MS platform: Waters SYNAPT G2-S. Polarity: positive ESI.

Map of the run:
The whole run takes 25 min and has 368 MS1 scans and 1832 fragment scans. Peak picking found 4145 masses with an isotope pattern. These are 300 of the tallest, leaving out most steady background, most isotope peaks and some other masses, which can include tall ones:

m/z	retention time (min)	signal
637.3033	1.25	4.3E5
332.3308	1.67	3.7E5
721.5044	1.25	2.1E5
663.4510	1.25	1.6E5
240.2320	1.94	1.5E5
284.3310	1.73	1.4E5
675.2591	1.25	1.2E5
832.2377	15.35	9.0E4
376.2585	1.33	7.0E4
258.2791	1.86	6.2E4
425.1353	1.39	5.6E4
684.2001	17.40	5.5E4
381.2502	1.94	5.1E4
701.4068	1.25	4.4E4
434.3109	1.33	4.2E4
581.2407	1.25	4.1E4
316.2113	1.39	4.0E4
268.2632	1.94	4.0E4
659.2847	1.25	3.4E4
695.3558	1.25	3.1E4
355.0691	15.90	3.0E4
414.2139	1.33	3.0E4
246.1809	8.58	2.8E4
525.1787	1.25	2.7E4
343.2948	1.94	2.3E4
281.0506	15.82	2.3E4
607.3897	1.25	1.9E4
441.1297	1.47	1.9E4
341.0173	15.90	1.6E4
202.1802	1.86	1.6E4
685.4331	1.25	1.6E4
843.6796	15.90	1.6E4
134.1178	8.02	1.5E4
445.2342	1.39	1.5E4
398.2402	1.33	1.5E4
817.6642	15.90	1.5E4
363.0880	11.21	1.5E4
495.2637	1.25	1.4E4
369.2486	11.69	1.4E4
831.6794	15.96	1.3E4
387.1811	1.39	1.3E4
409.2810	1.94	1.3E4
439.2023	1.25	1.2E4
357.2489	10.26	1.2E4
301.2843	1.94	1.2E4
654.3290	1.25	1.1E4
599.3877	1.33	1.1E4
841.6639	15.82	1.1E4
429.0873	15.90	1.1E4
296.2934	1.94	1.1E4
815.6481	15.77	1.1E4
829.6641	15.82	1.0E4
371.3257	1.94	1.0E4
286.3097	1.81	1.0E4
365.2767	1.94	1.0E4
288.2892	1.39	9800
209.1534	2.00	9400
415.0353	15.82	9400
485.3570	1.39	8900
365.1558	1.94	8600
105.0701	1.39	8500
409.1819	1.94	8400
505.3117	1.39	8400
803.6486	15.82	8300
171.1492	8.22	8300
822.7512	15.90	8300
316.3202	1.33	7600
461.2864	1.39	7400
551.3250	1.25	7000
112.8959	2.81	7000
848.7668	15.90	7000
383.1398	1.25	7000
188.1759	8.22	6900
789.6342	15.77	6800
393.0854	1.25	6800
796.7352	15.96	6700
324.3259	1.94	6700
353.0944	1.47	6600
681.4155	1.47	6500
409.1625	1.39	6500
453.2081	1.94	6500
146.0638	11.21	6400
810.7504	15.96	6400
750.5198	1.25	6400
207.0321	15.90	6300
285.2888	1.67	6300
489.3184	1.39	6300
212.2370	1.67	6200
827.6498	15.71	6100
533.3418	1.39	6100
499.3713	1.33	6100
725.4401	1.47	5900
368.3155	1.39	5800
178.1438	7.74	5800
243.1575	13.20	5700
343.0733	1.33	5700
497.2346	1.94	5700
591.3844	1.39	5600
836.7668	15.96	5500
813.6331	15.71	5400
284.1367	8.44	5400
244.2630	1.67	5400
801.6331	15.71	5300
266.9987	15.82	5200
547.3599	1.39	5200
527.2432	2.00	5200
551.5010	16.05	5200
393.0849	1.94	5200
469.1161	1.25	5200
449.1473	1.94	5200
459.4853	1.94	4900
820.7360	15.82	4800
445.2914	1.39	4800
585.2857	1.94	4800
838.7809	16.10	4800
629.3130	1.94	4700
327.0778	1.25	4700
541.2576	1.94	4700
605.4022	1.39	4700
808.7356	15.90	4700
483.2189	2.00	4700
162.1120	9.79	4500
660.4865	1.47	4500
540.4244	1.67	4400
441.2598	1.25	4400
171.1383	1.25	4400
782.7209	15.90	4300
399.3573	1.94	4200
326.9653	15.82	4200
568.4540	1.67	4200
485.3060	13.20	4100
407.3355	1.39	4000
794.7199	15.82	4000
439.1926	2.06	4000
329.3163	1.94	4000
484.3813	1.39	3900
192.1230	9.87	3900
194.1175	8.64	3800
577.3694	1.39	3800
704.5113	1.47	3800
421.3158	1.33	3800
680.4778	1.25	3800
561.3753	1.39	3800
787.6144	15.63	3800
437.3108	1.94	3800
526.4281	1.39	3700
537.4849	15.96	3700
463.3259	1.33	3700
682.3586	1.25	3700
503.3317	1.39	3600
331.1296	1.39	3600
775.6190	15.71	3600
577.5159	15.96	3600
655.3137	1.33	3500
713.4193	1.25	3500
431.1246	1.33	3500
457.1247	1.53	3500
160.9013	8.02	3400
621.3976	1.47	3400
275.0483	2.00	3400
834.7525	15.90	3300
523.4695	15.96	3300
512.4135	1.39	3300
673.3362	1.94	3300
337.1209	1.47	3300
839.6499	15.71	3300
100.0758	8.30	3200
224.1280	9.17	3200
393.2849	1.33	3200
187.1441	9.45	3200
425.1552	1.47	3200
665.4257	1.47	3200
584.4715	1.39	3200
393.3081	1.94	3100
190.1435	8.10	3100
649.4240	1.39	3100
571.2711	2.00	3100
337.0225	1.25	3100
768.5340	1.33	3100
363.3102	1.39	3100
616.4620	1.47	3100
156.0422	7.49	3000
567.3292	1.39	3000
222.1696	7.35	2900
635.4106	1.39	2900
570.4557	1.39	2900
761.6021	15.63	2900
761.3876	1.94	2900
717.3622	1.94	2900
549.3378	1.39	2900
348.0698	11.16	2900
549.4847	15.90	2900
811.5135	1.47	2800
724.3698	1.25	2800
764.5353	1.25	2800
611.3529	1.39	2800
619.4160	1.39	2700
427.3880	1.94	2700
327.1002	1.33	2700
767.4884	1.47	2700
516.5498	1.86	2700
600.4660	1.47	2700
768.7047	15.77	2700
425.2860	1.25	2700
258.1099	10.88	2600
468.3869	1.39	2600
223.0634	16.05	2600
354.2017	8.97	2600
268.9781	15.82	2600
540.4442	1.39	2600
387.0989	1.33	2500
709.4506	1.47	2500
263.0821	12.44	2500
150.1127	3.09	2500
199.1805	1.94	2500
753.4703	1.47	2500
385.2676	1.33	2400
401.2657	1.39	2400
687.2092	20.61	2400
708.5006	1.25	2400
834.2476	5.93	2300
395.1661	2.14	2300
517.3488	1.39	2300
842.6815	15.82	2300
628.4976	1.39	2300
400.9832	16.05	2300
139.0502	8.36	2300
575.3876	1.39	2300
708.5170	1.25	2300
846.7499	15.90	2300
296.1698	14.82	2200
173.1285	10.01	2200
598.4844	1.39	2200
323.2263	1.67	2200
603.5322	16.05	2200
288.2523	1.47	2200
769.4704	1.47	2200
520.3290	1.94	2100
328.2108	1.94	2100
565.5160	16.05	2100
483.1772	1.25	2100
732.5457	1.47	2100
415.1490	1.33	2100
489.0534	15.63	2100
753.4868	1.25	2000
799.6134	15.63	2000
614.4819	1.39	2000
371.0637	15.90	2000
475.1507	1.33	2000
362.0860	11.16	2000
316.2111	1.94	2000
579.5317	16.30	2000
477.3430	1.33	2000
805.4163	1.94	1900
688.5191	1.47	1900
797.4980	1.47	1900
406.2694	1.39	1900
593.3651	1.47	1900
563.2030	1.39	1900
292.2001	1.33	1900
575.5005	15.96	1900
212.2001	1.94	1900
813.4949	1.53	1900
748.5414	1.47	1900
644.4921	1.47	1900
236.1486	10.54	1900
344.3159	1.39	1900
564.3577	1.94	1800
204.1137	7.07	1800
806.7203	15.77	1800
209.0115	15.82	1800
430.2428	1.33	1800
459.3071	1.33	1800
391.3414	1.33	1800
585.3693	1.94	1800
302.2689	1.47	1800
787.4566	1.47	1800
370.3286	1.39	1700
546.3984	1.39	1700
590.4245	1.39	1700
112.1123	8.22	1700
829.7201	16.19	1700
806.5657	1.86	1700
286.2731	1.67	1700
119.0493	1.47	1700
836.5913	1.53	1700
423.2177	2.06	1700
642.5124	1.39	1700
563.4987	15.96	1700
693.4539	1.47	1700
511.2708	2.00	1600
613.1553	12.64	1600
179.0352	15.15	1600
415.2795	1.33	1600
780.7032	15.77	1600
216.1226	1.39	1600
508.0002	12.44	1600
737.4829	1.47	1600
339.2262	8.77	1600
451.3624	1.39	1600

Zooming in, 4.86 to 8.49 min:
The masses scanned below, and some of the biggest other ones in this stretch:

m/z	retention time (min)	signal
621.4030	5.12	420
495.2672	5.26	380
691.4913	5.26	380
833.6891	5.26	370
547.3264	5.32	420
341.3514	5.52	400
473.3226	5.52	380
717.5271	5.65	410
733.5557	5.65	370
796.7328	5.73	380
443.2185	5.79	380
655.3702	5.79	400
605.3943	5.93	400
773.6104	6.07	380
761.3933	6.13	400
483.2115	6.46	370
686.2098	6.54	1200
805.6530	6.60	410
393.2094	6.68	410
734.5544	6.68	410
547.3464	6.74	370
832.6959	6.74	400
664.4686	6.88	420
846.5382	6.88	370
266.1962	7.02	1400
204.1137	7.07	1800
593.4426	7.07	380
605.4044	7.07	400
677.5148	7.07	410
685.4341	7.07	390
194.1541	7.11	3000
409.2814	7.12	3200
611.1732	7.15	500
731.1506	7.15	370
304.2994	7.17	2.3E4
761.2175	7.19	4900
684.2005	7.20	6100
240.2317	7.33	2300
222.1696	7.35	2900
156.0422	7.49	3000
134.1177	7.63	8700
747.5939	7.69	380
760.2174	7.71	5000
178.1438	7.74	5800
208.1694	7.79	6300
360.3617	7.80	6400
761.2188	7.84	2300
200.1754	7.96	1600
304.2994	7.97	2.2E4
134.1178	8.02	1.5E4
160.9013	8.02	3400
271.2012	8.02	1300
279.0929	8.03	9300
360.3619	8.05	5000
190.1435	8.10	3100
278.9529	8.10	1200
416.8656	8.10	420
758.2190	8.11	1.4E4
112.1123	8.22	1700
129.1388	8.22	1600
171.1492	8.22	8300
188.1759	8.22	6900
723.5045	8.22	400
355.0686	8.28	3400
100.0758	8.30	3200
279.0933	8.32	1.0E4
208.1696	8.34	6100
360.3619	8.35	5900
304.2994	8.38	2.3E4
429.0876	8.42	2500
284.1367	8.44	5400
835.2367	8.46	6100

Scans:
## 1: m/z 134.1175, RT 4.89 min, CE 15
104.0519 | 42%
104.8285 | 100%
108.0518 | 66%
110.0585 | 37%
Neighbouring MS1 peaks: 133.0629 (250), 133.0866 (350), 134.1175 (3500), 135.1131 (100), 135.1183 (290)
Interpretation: Best ion formula, uncertain: C6H16NO2+. Some main peaks are unassigned, so the spectrum may be mixed.

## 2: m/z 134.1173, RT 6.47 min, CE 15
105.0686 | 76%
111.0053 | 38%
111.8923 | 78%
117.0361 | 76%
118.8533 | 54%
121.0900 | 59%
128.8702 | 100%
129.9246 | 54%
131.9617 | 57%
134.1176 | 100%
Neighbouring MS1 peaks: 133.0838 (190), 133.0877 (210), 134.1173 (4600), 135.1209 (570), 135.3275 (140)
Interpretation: Best ion formula, uncertain: C6H16NO2+. Some main peaks are unassigned, so the spectrum may be mixed.

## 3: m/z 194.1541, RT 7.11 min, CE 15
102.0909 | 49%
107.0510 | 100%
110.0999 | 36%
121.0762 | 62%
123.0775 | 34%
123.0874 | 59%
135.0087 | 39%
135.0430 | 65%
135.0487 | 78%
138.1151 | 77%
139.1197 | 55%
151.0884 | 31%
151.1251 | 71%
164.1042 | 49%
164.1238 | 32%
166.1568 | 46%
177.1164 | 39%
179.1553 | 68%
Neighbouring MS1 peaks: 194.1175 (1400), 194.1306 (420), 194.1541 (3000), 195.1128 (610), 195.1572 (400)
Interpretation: Best ion formula, uncertain: C12H20NO+. This scan alone may not settle the call. Some main peaks are unassigned, so the spectrum may be mixed. The spectrum may be mixed.

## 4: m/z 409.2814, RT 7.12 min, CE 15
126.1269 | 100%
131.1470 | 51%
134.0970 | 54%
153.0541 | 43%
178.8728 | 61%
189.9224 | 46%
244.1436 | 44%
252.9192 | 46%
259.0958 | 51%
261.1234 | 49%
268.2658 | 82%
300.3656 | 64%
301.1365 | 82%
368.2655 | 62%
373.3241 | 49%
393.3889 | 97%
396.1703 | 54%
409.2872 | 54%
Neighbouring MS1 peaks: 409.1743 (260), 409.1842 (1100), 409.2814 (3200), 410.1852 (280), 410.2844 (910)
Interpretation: By mass alone: 134.0970 C9H12N+. The spectrum may be mixed.

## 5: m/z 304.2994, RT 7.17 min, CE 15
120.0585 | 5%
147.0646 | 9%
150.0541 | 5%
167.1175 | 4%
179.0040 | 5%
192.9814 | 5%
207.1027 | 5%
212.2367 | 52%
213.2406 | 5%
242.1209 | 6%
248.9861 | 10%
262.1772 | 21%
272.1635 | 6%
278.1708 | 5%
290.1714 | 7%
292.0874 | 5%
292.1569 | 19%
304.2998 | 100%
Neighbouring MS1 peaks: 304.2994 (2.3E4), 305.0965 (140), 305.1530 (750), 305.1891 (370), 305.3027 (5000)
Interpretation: Tentatively Benzododecinium, CCCCCCCCCCCC[N+](C)(C)Cc1ccccc1 or a related isomer (C21H38N, [M]+).

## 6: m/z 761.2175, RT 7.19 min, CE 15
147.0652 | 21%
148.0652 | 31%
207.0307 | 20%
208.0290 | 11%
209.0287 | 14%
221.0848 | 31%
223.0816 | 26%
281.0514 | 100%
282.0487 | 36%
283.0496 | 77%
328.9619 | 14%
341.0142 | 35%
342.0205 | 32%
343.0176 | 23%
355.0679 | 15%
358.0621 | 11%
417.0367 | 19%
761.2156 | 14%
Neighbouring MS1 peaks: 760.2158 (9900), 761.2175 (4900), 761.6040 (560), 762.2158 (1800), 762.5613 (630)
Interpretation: By mass alone: 147.0652 C6H11O4+.

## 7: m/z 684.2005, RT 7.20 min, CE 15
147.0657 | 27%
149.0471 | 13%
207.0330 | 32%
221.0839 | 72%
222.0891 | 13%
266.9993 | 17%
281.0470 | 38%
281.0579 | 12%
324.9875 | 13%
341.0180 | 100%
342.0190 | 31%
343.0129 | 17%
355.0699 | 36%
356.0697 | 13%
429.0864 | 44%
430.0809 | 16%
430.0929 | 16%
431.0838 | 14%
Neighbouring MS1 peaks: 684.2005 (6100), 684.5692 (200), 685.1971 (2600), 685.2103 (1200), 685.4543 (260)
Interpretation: Reads as siloxane background ion. Estimated probability 0.95.

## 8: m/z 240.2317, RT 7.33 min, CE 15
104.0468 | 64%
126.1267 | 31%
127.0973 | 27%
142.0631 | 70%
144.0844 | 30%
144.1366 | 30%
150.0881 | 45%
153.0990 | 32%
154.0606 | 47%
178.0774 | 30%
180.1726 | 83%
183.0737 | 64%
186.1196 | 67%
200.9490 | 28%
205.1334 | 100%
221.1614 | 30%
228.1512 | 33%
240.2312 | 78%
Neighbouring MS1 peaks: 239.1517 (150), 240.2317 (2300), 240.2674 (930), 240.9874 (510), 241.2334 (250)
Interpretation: No confident match or formula.

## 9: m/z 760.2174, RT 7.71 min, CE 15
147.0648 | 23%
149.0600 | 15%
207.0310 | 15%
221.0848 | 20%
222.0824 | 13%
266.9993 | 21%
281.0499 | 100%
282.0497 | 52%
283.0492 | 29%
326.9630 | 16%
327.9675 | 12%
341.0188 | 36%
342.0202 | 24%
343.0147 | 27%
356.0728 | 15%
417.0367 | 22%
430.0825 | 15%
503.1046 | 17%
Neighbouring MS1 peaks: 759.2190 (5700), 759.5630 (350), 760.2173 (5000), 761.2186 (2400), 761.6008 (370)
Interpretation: Reads as siloxane background ion. Estimated probability 0.95.

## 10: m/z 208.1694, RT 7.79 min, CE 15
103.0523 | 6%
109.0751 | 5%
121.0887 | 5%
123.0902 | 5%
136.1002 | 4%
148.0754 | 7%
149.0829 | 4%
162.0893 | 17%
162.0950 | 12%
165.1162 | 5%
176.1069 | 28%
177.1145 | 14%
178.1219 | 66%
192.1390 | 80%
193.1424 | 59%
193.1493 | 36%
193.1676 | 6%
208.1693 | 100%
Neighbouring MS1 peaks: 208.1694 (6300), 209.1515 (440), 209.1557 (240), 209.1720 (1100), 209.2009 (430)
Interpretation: Best ion formula, uncertain: C13H22NO+. This scan alone may not settle the call.

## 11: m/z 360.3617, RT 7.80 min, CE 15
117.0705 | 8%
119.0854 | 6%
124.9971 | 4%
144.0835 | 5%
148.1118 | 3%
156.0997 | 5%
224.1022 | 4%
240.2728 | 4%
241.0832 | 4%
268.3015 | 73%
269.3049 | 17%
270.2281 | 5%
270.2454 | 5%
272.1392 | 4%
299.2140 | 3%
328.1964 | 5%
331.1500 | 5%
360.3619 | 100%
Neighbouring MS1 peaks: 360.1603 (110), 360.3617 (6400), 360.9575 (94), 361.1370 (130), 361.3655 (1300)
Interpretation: The ion is C25H46N+.

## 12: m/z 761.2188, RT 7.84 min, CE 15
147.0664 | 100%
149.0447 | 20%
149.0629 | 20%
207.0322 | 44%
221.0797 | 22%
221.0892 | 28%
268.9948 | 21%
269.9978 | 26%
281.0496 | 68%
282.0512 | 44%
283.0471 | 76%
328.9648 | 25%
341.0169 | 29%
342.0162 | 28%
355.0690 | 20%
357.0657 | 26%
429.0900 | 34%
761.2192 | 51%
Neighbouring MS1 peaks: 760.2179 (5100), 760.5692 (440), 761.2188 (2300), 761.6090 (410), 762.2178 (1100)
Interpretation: By mass alone: 149.0447 C5H9O5+, 147.0664 C7H7N4+. The spectrum may be mixed.

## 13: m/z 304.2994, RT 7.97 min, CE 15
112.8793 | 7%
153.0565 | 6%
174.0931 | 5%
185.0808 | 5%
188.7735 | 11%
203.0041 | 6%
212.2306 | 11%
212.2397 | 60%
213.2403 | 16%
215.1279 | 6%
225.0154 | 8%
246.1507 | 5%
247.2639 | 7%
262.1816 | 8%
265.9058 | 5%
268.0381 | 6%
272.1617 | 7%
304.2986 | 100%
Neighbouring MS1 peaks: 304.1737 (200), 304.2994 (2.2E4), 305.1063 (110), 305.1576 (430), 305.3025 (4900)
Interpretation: Best ion formula, uncertain: C21H38N+.

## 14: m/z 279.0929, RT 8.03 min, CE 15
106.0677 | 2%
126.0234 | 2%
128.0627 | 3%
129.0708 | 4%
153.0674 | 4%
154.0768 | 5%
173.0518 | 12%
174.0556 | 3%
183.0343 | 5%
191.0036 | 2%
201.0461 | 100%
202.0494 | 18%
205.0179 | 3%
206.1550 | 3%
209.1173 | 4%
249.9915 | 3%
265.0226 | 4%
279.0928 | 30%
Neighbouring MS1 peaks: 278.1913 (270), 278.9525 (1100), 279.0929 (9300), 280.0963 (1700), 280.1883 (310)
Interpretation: [M+H]+ of C18H15OP; best candidate, uncertain: Triphenylphosphine oxide, O=P(c1ccccc1)(c1ccccc1)c1ccccc1. This scan alone may not settle the call. Estimated probability 0.70.
Annotated peaks: 279.0928 precursor; 201.0461 C12H10OP+ (loss of C6H6)
Chance of each structure for C18H15OP [M+H]+: Triphenylphosphine oxide, O=P(c1ccccc1)(c1ccccc1)c1ccccc1 (70%); not listed (30%)

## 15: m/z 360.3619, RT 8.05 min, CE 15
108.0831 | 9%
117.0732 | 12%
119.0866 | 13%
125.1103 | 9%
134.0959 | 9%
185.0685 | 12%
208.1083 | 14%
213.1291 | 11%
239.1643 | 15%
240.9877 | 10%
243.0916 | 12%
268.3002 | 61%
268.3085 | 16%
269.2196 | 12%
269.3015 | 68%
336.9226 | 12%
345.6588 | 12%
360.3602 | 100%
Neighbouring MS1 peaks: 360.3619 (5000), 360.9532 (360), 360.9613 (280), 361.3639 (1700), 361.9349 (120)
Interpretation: By mass alone: 134.0959 C9H12N+.

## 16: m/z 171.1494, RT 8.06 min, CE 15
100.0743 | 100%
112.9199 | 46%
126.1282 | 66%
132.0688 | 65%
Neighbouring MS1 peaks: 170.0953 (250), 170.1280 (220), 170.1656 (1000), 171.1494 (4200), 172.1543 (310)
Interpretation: Best ion formula, uncertain: C9H19N2O+. This ion alone may not settle the call.

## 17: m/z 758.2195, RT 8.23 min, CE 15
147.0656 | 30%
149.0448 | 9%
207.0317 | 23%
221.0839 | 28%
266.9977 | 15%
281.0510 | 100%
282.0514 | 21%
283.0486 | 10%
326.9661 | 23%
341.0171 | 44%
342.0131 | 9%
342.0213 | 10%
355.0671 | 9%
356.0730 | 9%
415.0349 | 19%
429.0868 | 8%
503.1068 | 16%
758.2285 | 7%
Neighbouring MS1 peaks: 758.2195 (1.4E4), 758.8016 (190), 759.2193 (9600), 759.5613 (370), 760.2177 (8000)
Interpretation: Reads as siloxane background ion. Estimated probability 0.95.

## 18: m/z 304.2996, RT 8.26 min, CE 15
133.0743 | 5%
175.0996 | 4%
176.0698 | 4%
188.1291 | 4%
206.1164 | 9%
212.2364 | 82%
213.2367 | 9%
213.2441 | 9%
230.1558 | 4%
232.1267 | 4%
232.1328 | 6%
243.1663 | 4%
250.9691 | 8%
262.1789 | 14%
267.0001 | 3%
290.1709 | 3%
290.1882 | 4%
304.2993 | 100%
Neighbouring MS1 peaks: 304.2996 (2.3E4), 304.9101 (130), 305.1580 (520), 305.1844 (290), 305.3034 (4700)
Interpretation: Tentatively Benzododecinium, CCCCCCCCCCCC[N+](C)(C)Cc1ccccc1 or a related isomer (C21H38N, [M]+). Estimated probability 0.56.
Annotated peaks: 304.2993 precursor; 212.2364 C14H30N+ (loss of C7H8)

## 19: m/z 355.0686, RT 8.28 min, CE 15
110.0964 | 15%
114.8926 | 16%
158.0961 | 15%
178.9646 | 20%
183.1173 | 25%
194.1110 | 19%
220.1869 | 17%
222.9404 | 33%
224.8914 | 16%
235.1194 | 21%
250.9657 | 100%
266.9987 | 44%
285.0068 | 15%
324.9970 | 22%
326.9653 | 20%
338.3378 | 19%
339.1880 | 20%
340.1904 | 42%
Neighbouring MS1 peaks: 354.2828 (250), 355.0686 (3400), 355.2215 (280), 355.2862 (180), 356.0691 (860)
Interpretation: By mass alone: 158.0961 C11H12N+, 110.0964 C7H12N+.

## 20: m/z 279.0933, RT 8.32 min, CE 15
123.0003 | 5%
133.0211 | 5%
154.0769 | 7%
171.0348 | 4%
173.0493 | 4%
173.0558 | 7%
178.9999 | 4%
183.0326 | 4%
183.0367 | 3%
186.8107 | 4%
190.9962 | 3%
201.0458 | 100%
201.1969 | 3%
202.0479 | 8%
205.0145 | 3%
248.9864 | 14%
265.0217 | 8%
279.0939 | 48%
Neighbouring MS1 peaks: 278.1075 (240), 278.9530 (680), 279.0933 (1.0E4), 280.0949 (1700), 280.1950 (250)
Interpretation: Tentatively Triphenylphosphine oxide, O=P(c1ccccc1)(c1ccccc1)c1ccccc1 or a related isomer (C18H15OP, [M+H]+). Estimated probability 0.64.
Annotated peaks: 279.0939 precursor; 201.0458 C12H10OP+ (loss of C6H6); 123.0003 C6H4OP+
Chance of each structure for C18H15OP [M+H]+: Triphenylphosphine oxide, O=P(c1ccccc1)(c1ccccc1)c1ccccc1 (28%); 5-phenyl-8,9-dihydrobenzo[b]phosphindole 5-oxide, O=P1(c2ccccc2)C2=C(CCC=C2)c2ccccc21 (7%); 2-diphenylphosphanylphenol, Oc1ccccc1P(c1ccccc1)c1ccccc1 (5%); not listed (60%)

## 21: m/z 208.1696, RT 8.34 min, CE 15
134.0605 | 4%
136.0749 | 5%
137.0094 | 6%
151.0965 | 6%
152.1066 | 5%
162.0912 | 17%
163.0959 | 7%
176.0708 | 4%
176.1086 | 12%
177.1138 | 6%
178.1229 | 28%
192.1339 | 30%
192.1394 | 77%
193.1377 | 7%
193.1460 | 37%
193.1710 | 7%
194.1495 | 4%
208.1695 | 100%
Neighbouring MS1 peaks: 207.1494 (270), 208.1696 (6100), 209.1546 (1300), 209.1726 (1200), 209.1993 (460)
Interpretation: Best ion formula, uncertain: C13H22NO+. This scan alone may not settle the call.

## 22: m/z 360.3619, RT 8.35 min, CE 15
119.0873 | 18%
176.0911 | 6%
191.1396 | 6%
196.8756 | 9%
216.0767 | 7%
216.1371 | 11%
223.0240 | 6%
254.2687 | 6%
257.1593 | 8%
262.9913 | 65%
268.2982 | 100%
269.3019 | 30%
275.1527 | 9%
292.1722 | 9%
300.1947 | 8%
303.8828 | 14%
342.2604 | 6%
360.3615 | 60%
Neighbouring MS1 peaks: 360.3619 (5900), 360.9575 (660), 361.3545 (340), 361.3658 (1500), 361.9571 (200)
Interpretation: The ion is C25H46N+.

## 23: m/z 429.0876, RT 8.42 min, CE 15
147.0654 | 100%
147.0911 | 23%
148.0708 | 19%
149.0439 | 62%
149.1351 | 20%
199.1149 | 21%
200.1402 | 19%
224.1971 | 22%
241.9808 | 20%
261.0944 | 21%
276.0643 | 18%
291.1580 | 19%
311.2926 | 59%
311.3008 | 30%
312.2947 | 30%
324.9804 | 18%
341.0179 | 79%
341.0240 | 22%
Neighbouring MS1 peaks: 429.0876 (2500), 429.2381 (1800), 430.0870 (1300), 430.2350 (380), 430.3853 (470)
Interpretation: By mass alone: 147.0911 C9H11N2+, 147.0654 C6H11O4+. The spectrum may be mixed.

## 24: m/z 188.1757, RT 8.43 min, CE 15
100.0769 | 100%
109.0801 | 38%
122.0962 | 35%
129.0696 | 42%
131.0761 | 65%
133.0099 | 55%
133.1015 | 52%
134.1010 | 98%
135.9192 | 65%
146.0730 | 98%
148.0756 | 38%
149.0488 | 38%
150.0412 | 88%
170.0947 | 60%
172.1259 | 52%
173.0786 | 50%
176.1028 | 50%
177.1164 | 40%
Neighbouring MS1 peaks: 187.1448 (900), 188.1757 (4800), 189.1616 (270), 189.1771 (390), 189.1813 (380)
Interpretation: Best ion formula, uncertain: C9H22N3O+. This scan alone may not settle the call. Some main peaks are unassigned, so the spectrum may be mixed.

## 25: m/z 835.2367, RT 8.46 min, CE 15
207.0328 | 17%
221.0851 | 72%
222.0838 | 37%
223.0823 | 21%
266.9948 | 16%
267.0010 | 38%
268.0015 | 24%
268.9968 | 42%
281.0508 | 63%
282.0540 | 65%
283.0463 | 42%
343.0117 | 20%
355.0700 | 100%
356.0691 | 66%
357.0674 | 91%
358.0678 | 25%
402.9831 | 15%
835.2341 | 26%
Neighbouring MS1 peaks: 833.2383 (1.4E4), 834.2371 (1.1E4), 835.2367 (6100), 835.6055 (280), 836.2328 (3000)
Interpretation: Unassigned.

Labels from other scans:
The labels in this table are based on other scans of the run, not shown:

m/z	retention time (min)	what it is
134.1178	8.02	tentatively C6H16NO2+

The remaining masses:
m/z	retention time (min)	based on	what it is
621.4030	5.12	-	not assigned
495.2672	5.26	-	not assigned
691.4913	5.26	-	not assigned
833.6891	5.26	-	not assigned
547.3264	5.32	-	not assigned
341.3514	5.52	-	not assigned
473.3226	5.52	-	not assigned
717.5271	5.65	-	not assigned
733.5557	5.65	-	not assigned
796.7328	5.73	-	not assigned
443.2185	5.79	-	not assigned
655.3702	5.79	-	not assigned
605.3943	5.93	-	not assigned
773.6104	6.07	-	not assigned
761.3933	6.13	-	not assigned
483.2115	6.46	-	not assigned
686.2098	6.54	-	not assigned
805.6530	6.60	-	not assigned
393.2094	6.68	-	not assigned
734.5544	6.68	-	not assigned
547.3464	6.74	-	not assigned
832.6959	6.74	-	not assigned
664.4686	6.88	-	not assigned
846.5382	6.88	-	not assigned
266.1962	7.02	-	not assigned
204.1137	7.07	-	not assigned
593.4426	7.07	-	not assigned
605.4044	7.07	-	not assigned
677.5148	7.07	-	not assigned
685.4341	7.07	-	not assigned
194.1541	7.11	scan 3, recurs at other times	tentatively C12H20NO+ (the spectrum may be mixed) (perhaps background, or a peak's tail)
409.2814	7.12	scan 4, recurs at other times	not assigned (perhaps background, or a peak's tail)
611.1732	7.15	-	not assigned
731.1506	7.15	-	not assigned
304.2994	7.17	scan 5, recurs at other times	tentatively Benzododecinium or an isomer, C21H38N [M]+, usually a lab contaminant (perhaps background, or a peak's tail)
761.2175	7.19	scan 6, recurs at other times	not assigned (perhaps background, or a peak's tail)
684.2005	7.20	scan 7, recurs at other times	probably a siloxane background ion (perhaps background, or a peak's tail)
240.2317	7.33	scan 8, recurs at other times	not assigned (perhaps background, or a peak's tail)
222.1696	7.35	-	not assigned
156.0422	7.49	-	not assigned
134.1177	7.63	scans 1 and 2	tentatively C6H16NO2+ (the spectrum may be mixed)
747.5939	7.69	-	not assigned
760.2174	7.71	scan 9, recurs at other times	probably a siloxane background ion (perhaps background, or a peak's tail)
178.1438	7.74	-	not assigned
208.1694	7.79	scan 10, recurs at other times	tentatively C13H22NO+ (perhaps background, or a peak's tail)
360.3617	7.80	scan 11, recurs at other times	probably C25H46N+ (perhaps background, or a peak's tail)
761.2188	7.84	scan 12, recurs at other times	not assigned (perhaps background, or a peak's tail)
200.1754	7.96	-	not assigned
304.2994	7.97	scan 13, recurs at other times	tentatively C21H38N+ (perhaps background, or a peak's tail)
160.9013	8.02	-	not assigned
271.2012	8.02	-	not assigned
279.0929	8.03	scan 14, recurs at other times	tentatively Triphenylphosphine oxide, C18H15OP [M+H]+, usually a lab contaminant (perhaps background, or a peak's tail)
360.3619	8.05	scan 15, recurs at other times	not assigned (perhaps background, or a peak's tail)
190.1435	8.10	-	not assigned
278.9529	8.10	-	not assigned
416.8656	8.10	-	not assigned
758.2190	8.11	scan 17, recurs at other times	probably a siloxane background ion (perhaps background, or a peak's tail)
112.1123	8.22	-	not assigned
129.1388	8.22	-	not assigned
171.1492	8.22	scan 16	tentatively C9H19N2O+
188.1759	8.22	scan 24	tentatively C9H22N3O+ (the spectrum may be mixed)
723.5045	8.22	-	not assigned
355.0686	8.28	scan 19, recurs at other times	not assigned (perhaps background, or a peak's tail)
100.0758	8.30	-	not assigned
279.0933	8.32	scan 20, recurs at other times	tentatively Triphenylphosphine oxide or an isomer, C18H15OP [M+H]+, usually a lab contaminant (perhaps background, or a peak's tail)
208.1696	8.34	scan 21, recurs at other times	tentatively C13H22NO+ (perhaps background, or a peak's tail)
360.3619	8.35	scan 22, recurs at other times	probably C25H46N+ (perhaps background, or a peak's tail)
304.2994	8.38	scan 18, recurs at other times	tentatively Benzododecinium or an isomer, C21H38N [M]+, usually a lab contaminant (perhaps background, or a peak's tail)
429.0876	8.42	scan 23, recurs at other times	not assigned (perhaps background, or a peak's tail)
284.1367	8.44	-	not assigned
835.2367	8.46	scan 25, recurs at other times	not assigned (perhaps background, or a peak's tail)